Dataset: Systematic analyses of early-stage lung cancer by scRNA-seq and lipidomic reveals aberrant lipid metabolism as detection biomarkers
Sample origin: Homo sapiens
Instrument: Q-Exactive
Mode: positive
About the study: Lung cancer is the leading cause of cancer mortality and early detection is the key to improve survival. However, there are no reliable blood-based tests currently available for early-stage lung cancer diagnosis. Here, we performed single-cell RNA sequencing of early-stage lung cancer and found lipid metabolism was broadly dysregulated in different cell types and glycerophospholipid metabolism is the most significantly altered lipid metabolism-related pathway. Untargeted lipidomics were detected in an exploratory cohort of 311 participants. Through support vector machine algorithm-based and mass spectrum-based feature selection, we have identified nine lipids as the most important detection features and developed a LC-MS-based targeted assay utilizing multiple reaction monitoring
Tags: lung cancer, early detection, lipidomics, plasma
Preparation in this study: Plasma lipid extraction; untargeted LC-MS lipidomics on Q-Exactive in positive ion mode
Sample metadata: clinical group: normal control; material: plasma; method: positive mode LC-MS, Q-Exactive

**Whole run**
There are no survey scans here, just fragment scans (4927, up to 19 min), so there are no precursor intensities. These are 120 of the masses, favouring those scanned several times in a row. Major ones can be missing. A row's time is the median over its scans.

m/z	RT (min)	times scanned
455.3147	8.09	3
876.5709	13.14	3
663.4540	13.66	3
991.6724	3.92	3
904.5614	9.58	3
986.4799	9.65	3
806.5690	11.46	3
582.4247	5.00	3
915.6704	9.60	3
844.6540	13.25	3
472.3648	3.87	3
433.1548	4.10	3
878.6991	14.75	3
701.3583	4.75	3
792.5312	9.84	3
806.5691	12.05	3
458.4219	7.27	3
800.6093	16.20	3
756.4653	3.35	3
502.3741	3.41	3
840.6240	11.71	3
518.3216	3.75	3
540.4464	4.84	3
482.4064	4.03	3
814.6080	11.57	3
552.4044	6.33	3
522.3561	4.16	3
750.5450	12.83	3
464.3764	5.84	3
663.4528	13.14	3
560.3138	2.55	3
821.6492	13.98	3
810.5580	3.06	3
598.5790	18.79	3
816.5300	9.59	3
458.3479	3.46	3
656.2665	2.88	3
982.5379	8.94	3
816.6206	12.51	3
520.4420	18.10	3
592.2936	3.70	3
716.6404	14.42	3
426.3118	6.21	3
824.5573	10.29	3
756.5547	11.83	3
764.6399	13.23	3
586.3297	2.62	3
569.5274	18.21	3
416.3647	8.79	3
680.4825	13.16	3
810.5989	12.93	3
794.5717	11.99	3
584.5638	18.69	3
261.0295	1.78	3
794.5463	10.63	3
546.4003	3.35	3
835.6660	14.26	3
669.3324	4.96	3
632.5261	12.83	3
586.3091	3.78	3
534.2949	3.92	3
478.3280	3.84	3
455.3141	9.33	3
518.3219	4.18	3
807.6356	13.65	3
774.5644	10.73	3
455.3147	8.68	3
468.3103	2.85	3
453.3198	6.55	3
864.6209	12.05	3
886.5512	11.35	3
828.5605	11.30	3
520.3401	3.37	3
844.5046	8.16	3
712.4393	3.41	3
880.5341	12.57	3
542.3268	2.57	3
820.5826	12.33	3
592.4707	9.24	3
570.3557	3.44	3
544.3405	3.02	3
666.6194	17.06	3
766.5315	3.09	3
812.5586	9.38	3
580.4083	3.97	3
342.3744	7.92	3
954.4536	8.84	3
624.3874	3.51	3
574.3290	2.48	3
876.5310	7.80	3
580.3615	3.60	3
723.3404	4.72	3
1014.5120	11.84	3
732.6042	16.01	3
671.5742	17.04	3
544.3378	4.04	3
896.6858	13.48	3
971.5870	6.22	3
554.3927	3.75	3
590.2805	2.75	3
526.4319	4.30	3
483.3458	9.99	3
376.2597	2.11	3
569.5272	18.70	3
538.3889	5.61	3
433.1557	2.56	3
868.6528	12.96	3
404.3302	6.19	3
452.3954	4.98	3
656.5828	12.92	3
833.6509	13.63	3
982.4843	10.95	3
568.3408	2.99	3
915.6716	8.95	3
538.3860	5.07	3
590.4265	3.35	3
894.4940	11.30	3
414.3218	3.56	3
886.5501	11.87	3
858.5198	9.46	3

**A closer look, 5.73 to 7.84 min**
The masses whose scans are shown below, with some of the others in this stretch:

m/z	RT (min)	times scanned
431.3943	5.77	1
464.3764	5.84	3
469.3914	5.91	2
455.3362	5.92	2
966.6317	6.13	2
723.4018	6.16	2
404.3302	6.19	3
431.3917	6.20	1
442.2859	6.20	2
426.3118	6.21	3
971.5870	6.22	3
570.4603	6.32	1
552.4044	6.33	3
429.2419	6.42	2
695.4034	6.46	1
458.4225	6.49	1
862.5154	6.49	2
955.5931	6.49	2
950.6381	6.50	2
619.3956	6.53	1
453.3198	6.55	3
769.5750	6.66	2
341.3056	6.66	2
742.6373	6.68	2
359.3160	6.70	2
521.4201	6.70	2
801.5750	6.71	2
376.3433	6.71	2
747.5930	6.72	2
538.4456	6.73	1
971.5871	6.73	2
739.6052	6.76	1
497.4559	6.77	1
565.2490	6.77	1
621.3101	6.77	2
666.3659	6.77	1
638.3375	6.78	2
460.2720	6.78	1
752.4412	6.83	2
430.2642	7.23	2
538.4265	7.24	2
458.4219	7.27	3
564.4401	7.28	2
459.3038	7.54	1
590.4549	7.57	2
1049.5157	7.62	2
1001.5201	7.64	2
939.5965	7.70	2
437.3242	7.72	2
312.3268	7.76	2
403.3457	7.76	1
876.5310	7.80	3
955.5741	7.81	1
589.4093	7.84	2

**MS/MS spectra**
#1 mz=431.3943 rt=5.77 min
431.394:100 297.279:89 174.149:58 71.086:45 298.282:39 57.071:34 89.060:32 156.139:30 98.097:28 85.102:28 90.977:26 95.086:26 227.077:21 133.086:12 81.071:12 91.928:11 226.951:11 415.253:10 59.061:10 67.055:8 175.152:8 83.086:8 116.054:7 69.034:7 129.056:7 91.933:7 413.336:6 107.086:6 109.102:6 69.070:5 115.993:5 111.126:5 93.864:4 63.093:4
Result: Best ion formula, uncertain: C25H52NO4+. What was isolated is the M+1 isotope of that ion. Estimated probability 0.54.

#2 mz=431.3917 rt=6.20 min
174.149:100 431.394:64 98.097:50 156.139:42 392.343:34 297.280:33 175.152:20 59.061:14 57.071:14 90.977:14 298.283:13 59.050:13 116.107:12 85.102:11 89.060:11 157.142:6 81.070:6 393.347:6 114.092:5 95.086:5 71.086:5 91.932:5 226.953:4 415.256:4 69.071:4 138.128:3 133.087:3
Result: Best ion formula, uncertain: C25H52NO4+. What was isolated is the M+1 isotope of that ion. Estimated probability 0.69.

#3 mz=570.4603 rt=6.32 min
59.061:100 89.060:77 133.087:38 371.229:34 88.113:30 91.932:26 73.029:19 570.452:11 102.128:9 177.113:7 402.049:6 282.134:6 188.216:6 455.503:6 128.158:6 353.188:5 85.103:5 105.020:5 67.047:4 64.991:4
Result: Low-mass fragments fit 102.128 C6H16N+, 89.060 C4H9O2+, 88.113 C5H14N+, 85.103 C6H13+, 73.029 C3H5O2+, 59.061 C2H7N2+. Often a marker: 89.060 (polyethylene glycol unit); isomers are possible. No formula scored well. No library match.

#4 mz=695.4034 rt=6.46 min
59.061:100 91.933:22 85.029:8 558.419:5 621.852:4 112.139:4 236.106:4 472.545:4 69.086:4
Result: Low-mass fragments fit 85.029 C4H5O2+, 59.061 C2H7N2+. No formula scored well. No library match.

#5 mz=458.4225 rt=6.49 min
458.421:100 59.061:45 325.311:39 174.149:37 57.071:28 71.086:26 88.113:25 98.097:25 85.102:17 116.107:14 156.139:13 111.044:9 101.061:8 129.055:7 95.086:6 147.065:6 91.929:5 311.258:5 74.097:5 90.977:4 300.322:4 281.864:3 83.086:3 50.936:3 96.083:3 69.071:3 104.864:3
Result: Ion formula C27H56NO4+; adduct and structure open. Estimated probability 0.97.
Fragment ions:
  57.071 C4H9+
  69.071 C5H9+
  71.086 C5H11+
  74.097 C4H12N+
  83.086 C6H11+
  85.102 C6H13+
  88.113 C5H14N+
  95.086 C7H11+
  96.083 C6H10N+
  98.097 C6H12N+
  101.061 C5H9O2+
  111.044 C6H7O2+
  116.107 C6H14NO+
  129.055 C6H9O3+
  147.065 C6H11O4+
  156.139 C9H18NO+
  174.149 C9H20NO2+
  325.311 C21H41O2+
  458.421 C27H56NO4+ precursor
Ranked candidates for C27H55NO4 [M+H]+:
  CCCCCCCCCCCCCCCCCC(=O)OC(C)CN(CC(C)O)CC(C)O (in silico): 0.12
  not listed: 0.88

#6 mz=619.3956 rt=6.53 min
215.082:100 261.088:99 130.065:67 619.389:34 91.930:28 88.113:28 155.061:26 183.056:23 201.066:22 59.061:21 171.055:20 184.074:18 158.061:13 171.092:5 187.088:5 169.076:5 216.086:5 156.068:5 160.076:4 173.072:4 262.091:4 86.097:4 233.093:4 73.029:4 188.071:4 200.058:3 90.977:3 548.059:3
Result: Low-mass fragments fit 130.065 C9H8N+, 88.113 C5H14N+, 59.061 C2H7N2+. Often a marker: 130.065 (indole methylene); isomers are possible. No formula scored well. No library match.

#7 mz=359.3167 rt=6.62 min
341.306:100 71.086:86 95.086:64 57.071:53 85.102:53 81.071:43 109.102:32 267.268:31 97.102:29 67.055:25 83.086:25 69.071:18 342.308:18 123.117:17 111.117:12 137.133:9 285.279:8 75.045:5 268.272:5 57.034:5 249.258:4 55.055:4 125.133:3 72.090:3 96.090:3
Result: MG 18:0, C21H42O4, [M+H]+ (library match). Branching and the place of the chain on the backbone are not determined.
Fragment ions:
  55.055 C4H7+
  57.034 C3H5O+
  57.071 C4H9+
  67.055 C5H7+
  69.071 C5H9+
  71.086 C5H11+
  75.045 C3H7O2+
  81.071 C6H9+
  83.086 C6H11+
  85.102 C6H13+
  95.086 C7H11+
  97.102 C7H13+
  109.102 C8H13+
  111.117 C8H15+
  123.117 C9H15+
  125.133 C9H17+
  137.133 C10H17+
  249.258 C18H33+
  267.268 C18H35O+ (C3H8O3 lost)
  285.279 C18H37O2+ (C3H6O2 lost)
  341.306 C21H41O3+ (H2O lost)

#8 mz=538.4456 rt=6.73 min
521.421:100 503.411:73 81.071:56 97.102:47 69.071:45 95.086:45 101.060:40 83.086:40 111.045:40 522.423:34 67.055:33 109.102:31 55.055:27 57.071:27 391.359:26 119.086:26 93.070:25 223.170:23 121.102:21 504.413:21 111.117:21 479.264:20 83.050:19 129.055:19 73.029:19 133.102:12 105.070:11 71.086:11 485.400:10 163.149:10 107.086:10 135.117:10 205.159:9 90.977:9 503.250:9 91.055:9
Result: Best ion formula, uncertain: C32H60NO5+. Estimated probability 0.55.
Fragment ions:
  55.055 C4H7+
  57.071 C4H9+
  67.055 C5H7+
  69.071 C5H9+
  71.086 C5H11+
  73.029 C3H5O2+
  81.071 C6H9+
  83.050 C5H7O+
  83.086 C6H11+
  91.055 C7H7+
  93.070 C7H9+
  95.086 C7H11+
  97.102 C7H13+
  101.060 C5H9O2+
  105.070 C8H9+
  107.086 C8H11+
  109.102 C8H13+
  111.045 C6H7O2+
  111.117 C8H15+
  119.086 C9H11+
  121.102 C9H13+
  129.055 C6H9O3+
  133.102 C10H13+
  135.117 C10H15+
  163.149 C12H19+
  205.159 C14H21O+
  223.170 C14H23O2+
  391.359 C26H47O2+
  485.400 C32H53O3+ (2 H2O + NH3 lost)
  503.411 C32H55O4+ (H2O + NH3 lost)
  521.421 C32H57O5+ (NH3 lost)

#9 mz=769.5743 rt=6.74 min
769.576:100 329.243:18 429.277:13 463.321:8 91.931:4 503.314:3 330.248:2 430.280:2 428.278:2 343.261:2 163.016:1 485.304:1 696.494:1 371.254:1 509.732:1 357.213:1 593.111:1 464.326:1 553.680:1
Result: Best ion formula, uncertain: C42H83NaO8P+. This ion alone may not settle the call. Estimated probability 0.68.
Fragment ions:
  485.304 C24H47NaO6P+
  769.576 C42H83NaO8P+ precursor

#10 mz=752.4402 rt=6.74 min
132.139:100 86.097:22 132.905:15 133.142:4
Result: Low-mass fragments fit 132.139 C7H18NO+, 86.097 C5H12N+. Often a marker: 86.097 (leucine or isoleucine immonium); isomers are possible. No formula scored well. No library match.

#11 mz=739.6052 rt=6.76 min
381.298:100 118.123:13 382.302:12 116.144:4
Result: Elutes with scan 7, and the two masses fit one molecule, C21H42O4, as [M+H]+ there and [2M+Na]+ here. So this ion is probably C42H84NaO8+.
Fragment ions:
  381.298 C21H42NaO4+

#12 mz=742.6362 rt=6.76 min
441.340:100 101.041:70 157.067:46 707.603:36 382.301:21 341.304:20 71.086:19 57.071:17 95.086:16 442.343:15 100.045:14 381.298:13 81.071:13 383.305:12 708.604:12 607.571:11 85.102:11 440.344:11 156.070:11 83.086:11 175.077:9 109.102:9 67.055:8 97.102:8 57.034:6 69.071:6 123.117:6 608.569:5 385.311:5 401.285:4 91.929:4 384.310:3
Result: Level 3: DG 18:0_26:6 | C47H80O5 | [M+NH4]+. Chain lengths come from the fragments; sn-positions and double-bond positions are open.
Fragment ions:
  57.034 C3H5O+
  57.071 C4H9+
  67.055 C5H7+
  69.071 C5H9+
  71.086 C5H11+
  81.071 C6H9+
  83.086 C6H11+
  85.102 C6H13+
  95.086 C7H11+
  97.102 C7H13+
  109.102 C8H13+
  123.117 C9H15+
  157.067 C11H9O+
  175.077 C11H11O2+
  385.311 C26H41O2+
  401.285 C29H37O+
  441.340 C29H45O3+
  607.571 C39H75O4+
  608.569 C38H74NO4+
  707.603 C47H79O4+ (H2O + NH3 lost)

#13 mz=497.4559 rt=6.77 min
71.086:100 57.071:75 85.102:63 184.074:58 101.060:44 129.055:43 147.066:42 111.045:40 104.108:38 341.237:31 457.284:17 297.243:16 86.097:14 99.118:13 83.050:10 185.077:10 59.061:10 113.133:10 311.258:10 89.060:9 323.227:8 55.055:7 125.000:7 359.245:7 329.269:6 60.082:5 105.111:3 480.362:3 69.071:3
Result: Low-mass fragments fit 113.133 C8H17+, 104.108 C5H14NO+, 99.118 C7H15+, 89.060 C4H9O2+, 86.097 C5H12N+, 85.102 C6H13+, 71.086 C5H11+, 60.082 C3H10N+, 59.061 C2H7N2+, 57.071 C4H9+, 55.055 C4H7+. Often a marker: 104.108 (choline); isomers are possible. No formula scored well. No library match.

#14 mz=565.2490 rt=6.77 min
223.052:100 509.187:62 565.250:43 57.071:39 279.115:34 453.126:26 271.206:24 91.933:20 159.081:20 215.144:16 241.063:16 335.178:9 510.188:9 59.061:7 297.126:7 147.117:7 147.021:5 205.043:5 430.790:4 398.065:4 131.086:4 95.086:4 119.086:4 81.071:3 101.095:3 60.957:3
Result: Best ion formula, uncertain: C29H43O7P2+. Estimated probability 0.57.
Fragment ions:
  57.071 C4H9+
  147.021 C5H8O3P+
  147.117 C11H15+
  159.081 C11H11O+
  215.144 C15H19O+
  241.063 C11H14O4P+
  271.206 C19H27O+
  297.126 C15H22O4P+
  453.126 C21H27O7P2+
  509.187 C25H35O7P2+ (C4H8 lost)
  565.250 C29H43O7P2+ precursor

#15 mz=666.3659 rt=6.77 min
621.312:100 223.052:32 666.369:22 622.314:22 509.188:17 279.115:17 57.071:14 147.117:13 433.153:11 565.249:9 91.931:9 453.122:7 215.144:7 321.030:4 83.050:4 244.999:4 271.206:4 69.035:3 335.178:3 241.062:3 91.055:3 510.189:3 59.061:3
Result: Precursor loses C2H7N to 621.312. Low-mass fragments fit 57.071 C4H9+. No formula scored well. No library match.

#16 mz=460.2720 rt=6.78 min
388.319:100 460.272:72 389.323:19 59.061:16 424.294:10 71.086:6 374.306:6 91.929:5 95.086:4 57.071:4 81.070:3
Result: Low-mass fragments fit 71.086 C5H11+, 59.061 C2H7N2+. No formula scored well. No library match.

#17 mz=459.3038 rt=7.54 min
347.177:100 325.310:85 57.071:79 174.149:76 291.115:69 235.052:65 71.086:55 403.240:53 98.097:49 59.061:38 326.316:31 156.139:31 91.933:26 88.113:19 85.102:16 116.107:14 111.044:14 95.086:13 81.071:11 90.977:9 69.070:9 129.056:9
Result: C30H39N2O2+; most likely C30H38N2O2 as [M+H]+. No structure assigned. This scan alone may not settle the call. Estimated probability 0.75.
Fragment ions:
  57.071 C4H9+
  59.061 C2H7N2+
  69.070 C5H9+
  71.086 C5H11+
  81.071 C6H9+
  85.102 C6H13+
  88.113 C5H14N+
  95.086 C7H11+
  98.097 C6H12N+
  111.044 C6H7O2+
  116.107 C6H14NO+
  156.139 C9H18NO+
  174.149 C9H20NO2+
  291.115 C18H15N2O2+
  347.177 C22H23N2O2+
  403.240 C26H31N2O2+ (C4H8 lost)
Ranked candidates for C30H38N2O2 [M+H]+:
  Elacestrant, CCNCCc1ccc(CN(CC)c2cc(OC)ccc2C2CCc3cc(O)ccc3C2)cc1: 0.26
  not listed: 0.74

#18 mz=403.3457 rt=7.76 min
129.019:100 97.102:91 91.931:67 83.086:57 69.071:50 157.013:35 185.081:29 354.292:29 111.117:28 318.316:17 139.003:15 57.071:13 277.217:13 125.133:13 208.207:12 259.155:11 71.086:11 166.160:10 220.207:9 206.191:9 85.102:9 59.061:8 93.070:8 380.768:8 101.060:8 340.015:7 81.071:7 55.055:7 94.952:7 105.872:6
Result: Low-mass fragments fit 166.160 C11H20N+, 125.133 C9H17+, 111.117 C8H15+, 97.102 C7H13+, 85.102 C6H13+, 83.086 C6H11+, 81.071 C6H9+, 71.086 C5H11+, 69.071 C5H9+, 59.061 C2H7N2+, 57.071 C4H9+, 55.055 C4H7+. No formula scored well. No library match.

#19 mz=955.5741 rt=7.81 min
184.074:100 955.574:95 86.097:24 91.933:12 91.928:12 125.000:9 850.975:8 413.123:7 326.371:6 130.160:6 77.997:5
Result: Low-mass fragments fit 130.160 C8H20N+, 86.097 C5H12N+. No formula scored well. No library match.

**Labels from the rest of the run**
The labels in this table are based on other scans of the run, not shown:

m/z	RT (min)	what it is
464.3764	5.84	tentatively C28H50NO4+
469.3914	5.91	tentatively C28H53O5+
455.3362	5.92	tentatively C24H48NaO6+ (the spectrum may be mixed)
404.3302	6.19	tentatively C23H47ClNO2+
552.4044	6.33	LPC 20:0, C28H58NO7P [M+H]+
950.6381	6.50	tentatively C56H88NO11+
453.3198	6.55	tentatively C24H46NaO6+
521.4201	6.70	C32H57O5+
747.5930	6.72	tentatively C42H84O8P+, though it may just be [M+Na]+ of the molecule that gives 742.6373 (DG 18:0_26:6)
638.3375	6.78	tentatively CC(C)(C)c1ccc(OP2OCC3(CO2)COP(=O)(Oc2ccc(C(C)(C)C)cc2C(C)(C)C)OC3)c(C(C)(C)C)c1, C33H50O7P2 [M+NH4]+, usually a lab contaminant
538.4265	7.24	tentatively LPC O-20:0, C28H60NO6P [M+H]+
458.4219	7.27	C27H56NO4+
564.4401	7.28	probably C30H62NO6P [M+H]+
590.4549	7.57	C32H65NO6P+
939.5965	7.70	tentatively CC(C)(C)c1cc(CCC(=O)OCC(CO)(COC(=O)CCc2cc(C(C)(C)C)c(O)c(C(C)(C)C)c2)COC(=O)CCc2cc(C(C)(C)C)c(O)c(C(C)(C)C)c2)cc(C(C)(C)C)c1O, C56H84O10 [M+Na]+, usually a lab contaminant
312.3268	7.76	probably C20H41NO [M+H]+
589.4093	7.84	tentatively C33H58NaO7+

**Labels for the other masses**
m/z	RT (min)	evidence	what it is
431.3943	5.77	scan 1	perhaps an isotope peak of C25H52NO4+
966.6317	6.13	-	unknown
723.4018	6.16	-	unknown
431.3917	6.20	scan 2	perhaps an isotope peak of C25H52NO4+
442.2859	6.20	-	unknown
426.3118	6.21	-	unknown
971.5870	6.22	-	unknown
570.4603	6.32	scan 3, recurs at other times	unknown (perhaps background, or a peak's tail)
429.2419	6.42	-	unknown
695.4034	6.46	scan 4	unknown
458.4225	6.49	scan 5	C27H56NO4+
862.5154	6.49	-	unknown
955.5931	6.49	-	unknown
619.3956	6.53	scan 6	unknown
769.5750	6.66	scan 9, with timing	tentatively C42H83NaO8P+, though it may just be [M+2Na-H]+ of the molecule that gives 742.6373 (DG 18:0_26:6)
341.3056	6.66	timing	probably [M+H-H2O]+ of the molecule that gives 359.3160 (putatively MG 18:0)
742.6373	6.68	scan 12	DG 18:0_26:6, C47H80O5 [M+NH4]+
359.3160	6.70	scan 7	putatively MG 18:0, C21H42O4 [M+H]+
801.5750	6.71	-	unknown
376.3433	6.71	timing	probably [M+NH4]+ of the molecule that gives 359.3160 (putatively MG 18:0)
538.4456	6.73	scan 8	tentatively C32H60NO5+
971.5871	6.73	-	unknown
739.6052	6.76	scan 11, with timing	probably [2M+Na]+ of the molecule that gives 359.3160 (putatively MG 18:0)
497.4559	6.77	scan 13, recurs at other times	unknown (perhaps background, or a peak's tail)
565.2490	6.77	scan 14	tentatively C29H43O7P2+
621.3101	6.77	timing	probably [M+H]+ of the molecule that gives 638.3375 (C33H50O7P2), usually a lab contaminant
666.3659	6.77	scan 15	unknown
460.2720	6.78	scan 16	unknown
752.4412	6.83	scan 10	unknown
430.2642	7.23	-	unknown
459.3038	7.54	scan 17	probably C30H38N2O2 [M+H]+
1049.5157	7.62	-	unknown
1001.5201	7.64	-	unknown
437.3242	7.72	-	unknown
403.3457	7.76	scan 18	unknown
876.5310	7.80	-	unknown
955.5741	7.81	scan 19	unknown

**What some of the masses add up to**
- At 6.70 min, 4 masses probably come from one molecule, putatively MG 18:0 (C21H42O4): 359.3160 [M+H]+, 376.3433 [M+NH4]+, 341.3056 [M+H-H2O]+ and 739.6052 [2M+Na]+.
- At 6.78 min, 2 masses probably come from one molecule, tentatively CC(C)(C)c1ccc(OP2OCC3(CO2)COP(=O)(Oc2ccc(C(C)(C)C)cc2C(C)(C)C)OC3)c(C(C)(C)C)c1 (C33H50O7P2), usually a lab contaminant: 638.3375 [M+NH4]+ and 621.3101 [M+H]+.